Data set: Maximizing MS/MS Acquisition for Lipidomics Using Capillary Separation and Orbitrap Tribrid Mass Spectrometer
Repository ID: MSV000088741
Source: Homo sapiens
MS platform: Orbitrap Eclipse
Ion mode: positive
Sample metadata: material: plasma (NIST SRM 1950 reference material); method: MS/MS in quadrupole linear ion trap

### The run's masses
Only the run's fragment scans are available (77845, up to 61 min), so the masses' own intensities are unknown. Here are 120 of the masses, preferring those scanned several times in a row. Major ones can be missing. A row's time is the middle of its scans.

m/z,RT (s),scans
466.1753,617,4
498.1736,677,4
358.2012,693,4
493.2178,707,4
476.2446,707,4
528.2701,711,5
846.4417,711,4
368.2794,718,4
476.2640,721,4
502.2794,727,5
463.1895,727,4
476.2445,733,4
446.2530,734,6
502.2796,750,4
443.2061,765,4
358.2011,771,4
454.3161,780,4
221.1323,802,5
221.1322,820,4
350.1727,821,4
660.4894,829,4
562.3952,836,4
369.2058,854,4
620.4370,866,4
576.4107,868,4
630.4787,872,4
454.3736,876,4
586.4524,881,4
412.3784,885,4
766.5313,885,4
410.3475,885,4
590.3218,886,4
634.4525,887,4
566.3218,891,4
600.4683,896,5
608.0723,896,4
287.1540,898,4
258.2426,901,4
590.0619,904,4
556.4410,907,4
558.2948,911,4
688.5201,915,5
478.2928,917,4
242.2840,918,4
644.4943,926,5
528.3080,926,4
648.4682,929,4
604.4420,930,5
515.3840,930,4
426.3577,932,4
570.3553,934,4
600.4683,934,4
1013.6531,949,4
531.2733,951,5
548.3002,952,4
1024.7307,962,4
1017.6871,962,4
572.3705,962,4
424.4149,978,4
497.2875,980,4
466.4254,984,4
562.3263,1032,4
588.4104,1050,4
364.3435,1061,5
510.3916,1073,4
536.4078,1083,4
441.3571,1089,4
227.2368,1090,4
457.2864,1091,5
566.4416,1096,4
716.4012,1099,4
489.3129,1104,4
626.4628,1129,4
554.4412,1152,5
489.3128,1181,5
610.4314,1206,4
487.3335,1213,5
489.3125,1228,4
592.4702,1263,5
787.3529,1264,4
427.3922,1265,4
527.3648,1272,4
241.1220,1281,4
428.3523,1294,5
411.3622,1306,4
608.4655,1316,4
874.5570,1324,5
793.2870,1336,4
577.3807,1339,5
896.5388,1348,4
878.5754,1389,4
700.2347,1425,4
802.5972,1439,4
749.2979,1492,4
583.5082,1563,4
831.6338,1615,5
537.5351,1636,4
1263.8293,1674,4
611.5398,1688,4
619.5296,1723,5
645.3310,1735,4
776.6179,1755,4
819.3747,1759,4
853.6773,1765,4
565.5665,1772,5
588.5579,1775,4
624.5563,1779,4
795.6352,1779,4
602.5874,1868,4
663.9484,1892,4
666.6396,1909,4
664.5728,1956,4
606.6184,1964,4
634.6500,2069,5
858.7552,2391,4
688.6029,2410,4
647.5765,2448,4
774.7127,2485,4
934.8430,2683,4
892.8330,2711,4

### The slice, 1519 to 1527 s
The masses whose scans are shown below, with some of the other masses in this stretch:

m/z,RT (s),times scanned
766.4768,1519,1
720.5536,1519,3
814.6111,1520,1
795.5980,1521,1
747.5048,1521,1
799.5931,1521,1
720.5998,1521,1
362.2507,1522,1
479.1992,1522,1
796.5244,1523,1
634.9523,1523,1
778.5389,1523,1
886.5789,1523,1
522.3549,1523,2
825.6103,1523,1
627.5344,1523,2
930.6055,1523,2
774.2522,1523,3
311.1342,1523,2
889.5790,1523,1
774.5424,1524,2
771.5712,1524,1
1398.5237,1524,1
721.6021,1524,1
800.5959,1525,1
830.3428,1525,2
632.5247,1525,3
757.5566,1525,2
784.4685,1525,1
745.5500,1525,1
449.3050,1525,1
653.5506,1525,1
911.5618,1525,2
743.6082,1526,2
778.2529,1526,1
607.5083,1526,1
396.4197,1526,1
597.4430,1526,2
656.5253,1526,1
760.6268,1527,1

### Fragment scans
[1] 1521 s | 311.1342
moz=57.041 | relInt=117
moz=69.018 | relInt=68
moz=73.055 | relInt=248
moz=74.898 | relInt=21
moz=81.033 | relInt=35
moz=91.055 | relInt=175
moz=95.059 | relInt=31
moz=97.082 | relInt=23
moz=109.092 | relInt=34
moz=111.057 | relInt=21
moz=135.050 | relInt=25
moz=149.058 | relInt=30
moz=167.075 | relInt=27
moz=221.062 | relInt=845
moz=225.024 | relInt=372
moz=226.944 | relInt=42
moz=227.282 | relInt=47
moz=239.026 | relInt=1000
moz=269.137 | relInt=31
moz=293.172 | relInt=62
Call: Likely siloxane background ion. A better scan would help confirm this. (p = 0.93)

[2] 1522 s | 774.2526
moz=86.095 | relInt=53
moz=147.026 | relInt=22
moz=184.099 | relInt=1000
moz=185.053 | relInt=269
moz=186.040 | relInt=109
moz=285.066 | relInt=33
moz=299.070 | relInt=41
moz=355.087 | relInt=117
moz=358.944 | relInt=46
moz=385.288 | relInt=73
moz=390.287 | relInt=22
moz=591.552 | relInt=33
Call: Likely siloxane background ion. A better scan would help confirm this. (p = 0.93)

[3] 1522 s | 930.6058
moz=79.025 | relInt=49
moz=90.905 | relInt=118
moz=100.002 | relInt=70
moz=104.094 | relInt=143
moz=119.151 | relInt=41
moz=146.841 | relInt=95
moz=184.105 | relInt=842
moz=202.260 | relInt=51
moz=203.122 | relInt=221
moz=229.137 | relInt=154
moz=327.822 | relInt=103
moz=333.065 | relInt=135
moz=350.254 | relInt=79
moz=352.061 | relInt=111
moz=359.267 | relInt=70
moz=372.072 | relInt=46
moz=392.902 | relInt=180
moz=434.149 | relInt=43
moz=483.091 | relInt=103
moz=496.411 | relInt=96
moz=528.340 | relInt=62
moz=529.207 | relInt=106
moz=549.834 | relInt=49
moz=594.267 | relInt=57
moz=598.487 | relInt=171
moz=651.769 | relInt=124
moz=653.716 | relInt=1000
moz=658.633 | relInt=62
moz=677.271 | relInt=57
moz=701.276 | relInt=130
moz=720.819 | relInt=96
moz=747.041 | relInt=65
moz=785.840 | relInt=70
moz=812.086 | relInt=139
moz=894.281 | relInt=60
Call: Ion formula probably C49H89NO13P+. Another ion of the same compound would help confirm this. Some main peaks are unassigned, so the spectrum may be mixed.

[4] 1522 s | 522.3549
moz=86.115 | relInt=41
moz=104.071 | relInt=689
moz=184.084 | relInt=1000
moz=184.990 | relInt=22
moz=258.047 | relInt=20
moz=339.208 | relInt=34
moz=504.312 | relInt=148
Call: Ion formula probably C26H53NO7P+. A better scan would help confirm this. Some main peaks are unassigned, so the spectrum may be mixed.

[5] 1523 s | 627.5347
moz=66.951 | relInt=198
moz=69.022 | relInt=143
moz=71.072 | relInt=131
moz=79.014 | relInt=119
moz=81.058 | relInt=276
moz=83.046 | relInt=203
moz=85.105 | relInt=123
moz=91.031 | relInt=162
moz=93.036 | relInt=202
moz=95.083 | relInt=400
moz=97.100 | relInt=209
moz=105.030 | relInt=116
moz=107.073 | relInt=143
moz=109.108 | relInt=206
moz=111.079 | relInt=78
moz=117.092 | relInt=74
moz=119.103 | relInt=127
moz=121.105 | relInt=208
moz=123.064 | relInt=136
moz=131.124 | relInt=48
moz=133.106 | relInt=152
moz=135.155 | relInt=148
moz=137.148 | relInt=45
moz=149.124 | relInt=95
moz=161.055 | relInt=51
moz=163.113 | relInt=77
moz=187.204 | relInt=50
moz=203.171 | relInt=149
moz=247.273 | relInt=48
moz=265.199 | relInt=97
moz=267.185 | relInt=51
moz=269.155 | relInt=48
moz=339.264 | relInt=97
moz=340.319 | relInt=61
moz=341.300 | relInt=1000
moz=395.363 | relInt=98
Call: Ion formula probably C41H71O4+. Some main peaks are unassigned, so the spectrum may be mixed.

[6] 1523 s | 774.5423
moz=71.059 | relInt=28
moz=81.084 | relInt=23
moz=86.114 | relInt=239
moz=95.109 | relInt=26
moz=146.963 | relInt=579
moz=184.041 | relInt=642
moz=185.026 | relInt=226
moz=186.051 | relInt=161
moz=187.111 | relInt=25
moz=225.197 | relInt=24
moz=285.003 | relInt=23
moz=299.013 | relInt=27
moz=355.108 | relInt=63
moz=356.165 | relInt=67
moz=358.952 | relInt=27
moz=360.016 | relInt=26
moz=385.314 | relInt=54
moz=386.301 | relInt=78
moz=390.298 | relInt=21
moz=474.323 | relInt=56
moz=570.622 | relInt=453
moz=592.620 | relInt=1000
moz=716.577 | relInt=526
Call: Ion formula probably C45H77NO7P+. A better scan would help confirm this. Some main peaks are unassigned, so the spectrum may be mixed.

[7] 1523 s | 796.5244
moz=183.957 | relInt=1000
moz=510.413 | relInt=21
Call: Ion formula probably C45H76NNaO7P+. Another ion of the same compound would help confirm this.

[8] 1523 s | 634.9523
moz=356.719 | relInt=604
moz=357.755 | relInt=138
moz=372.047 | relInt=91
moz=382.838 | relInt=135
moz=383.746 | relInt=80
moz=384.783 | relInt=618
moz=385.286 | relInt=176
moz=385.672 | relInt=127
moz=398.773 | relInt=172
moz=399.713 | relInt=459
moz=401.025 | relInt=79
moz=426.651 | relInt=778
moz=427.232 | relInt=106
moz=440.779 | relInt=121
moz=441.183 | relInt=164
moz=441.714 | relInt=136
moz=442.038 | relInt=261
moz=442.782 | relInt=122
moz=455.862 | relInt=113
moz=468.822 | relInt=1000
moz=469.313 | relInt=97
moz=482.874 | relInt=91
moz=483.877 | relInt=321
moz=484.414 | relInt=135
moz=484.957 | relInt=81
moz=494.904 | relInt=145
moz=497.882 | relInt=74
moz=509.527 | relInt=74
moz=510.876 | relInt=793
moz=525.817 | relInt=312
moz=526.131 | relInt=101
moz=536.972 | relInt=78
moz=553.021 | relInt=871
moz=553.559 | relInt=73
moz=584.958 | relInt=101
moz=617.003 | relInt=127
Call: Likely inorganic or metal-containing ion. (p = 0.65)

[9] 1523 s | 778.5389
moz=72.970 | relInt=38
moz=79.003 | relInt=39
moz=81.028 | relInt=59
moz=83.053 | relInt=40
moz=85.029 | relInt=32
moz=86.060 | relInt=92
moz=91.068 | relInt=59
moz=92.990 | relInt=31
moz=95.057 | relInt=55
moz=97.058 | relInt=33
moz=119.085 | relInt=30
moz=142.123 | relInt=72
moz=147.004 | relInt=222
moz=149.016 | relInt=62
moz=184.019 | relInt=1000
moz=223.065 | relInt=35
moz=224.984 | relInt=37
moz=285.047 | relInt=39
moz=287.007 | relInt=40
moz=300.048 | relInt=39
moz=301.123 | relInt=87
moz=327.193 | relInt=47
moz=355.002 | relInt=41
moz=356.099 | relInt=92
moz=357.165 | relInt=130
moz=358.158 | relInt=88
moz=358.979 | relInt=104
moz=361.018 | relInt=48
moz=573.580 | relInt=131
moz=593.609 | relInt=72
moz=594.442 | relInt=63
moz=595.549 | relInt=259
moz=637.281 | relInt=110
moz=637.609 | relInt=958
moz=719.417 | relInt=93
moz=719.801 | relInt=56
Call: Ion formula C44H77NO8P+; adduct and structure open. A better scan would help confirm this. Some main peaks are unassigned, so the spectrum may be mixed.

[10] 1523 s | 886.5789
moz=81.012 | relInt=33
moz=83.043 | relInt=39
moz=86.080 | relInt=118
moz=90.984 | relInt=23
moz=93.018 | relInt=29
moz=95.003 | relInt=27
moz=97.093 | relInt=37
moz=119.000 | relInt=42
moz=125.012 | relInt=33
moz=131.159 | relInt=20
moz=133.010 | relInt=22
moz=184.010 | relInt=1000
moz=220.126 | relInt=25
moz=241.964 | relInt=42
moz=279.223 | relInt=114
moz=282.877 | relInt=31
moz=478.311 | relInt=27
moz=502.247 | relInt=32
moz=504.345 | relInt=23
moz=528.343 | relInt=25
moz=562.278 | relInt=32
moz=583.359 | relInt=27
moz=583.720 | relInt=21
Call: Ion formula probably C47H85NO12P+. Another ion of the same compound would help confirm this.

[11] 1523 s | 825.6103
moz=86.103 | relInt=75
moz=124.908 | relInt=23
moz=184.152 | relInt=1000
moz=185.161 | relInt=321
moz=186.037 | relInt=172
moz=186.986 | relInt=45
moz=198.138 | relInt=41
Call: Ion formula probably C46H86N2O8P+. Another ion of the same compound would help confirm this. Some main peaks are unassigned, so the spectrum may be mixed.

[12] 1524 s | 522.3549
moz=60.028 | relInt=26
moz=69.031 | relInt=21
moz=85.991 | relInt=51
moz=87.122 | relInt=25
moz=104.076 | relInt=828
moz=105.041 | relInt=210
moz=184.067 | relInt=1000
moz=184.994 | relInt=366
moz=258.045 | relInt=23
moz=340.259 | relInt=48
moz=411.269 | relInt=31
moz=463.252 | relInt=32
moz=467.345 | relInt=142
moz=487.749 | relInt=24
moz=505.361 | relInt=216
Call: Ion formula probably C26H53NO7P+.

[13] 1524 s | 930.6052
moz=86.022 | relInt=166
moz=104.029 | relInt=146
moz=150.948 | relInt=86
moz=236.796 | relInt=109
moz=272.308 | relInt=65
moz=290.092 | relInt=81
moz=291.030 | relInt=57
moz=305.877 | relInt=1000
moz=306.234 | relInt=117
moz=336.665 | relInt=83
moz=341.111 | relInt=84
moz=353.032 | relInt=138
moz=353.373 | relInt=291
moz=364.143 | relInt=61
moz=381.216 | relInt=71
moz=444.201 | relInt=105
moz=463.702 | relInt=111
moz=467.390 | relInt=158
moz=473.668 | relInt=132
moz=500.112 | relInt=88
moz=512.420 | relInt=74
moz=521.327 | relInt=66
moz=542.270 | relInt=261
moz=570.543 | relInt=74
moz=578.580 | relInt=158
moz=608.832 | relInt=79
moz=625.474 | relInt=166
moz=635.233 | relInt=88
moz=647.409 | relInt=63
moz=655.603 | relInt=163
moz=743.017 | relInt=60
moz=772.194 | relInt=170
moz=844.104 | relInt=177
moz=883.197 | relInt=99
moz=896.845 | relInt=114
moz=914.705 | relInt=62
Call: Ion formula probably C49H89NO13P+. Another ion of the same compound would help confirm this. Some main peaks are unassigned, so the spectrum may be mixed.

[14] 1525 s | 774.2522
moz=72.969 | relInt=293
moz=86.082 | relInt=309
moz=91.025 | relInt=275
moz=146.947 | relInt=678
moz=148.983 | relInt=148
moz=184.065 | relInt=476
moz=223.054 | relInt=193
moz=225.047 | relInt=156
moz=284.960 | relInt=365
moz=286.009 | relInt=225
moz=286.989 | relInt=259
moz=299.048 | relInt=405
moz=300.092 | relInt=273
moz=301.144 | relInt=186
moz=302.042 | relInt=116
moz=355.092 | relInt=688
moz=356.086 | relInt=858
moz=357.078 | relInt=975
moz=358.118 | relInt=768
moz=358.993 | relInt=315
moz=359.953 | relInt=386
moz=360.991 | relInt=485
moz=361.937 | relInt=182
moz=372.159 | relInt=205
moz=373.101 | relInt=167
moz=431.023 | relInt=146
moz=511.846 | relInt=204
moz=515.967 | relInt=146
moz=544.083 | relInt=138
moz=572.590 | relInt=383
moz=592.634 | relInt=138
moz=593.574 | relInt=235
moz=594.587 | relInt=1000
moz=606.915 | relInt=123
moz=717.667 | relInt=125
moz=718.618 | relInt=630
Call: Likely siloxane background ion. A better scan would help confirm this. (p = 0.93)

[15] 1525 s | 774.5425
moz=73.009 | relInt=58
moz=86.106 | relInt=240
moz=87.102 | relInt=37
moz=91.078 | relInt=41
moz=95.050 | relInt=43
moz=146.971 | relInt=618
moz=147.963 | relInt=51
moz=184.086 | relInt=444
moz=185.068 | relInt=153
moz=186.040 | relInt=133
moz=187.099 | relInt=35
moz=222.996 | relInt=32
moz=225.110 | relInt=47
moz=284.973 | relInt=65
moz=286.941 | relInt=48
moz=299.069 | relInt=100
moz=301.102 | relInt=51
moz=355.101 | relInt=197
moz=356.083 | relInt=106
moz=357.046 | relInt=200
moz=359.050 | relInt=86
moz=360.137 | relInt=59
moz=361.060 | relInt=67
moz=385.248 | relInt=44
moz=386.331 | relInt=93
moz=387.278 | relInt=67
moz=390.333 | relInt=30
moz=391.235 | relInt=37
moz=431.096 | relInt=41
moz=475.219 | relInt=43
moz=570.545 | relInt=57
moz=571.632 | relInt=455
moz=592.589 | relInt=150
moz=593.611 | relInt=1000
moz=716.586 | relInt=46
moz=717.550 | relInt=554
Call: Ion formula probably C45H77NO7P+. A better scan would help confirm this.

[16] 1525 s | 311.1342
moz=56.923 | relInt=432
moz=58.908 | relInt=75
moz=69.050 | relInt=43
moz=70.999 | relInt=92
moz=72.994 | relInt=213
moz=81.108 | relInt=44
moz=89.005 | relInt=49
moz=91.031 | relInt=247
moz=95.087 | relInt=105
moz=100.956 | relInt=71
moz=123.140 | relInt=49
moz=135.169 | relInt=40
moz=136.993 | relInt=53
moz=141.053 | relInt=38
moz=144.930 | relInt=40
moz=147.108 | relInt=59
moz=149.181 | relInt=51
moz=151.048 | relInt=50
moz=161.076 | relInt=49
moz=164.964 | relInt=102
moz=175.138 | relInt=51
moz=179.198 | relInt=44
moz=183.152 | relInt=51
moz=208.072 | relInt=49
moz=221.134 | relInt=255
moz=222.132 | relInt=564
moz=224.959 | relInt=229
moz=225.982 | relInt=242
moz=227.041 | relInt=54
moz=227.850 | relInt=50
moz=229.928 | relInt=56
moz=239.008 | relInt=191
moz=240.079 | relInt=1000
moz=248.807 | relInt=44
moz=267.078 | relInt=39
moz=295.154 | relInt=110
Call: Likely siloxane background ion. A better scan would help confirm this. (p = 0.93)

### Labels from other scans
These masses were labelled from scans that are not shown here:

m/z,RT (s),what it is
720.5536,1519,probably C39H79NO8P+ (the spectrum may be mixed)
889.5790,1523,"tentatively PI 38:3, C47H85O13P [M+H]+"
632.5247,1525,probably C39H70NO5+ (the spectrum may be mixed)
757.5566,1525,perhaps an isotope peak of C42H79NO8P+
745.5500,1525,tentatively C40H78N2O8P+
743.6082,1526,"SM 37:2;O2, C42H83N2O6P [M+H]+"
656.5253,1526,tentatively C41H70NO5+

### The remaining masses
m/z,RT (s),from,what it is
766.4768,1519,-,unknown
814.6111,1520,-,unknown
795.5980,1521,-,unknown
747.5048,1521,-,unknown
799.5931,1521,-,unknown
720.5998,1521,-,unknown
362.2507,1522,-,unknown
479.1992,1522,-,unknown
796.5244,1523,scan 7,tentatively C45H76NNaO7P+
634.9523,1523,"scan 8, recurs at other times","probably an inorganic or metal-containing ion (perhaps background, or a peak's tail)"
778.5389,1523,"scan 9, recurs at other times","probably C44H77NO8P+ (the spectrum may be mixed) (perhaps background, or a peak's tail)"
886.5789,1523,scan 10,tentatively C47H85NO12P+
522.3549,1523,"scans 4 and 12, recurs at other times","tentatively C26H53NO7P+ (the spectrum may be mixed) (perhaps background, or a peak's tail)"
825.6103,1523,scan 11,tentatively C46H86N2O8P+ (the spectrum may be mixed)
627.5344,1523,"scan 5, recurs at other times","tentatively C41H71O4+ (the spectrum may be mixed) (perhaps background, or a peak's tail)"
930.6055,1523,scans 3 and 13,tentatively C49H89NO13P+ (the spectrum may be mixed)
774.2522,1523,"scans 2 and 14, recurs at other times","probably a siloxane background ion (perhaps background, or a peak's tail)"
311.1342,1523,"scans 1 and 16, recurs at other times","probably a siloxane background ion (perhaps background, or a peak's tail)"
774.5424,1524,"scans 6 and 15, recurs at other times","tentatively C45H77NO7P+ (the spectrum may be mixed) (perhaps background, or a peak's tail)"
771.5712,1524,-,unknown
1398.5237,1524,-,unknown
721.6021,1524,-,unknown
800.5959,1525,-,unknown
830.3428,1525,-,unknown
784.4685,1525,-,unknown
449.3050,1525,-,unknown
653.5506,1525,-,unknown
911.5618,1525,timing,probably [M+Na]+ of the molecule that gives 889.5790 (tentatively PI 38:3)
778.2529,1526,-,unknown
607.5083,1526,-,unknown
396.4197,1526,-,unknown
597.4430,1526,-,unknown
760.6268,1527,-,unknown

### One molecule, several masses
- At 1523 s, 2 masses probably come from one molecule, tentatively PI 38:3 (C47H85O13P): 889.5790 [M+H]+ and 911.5618 [M+Na]+.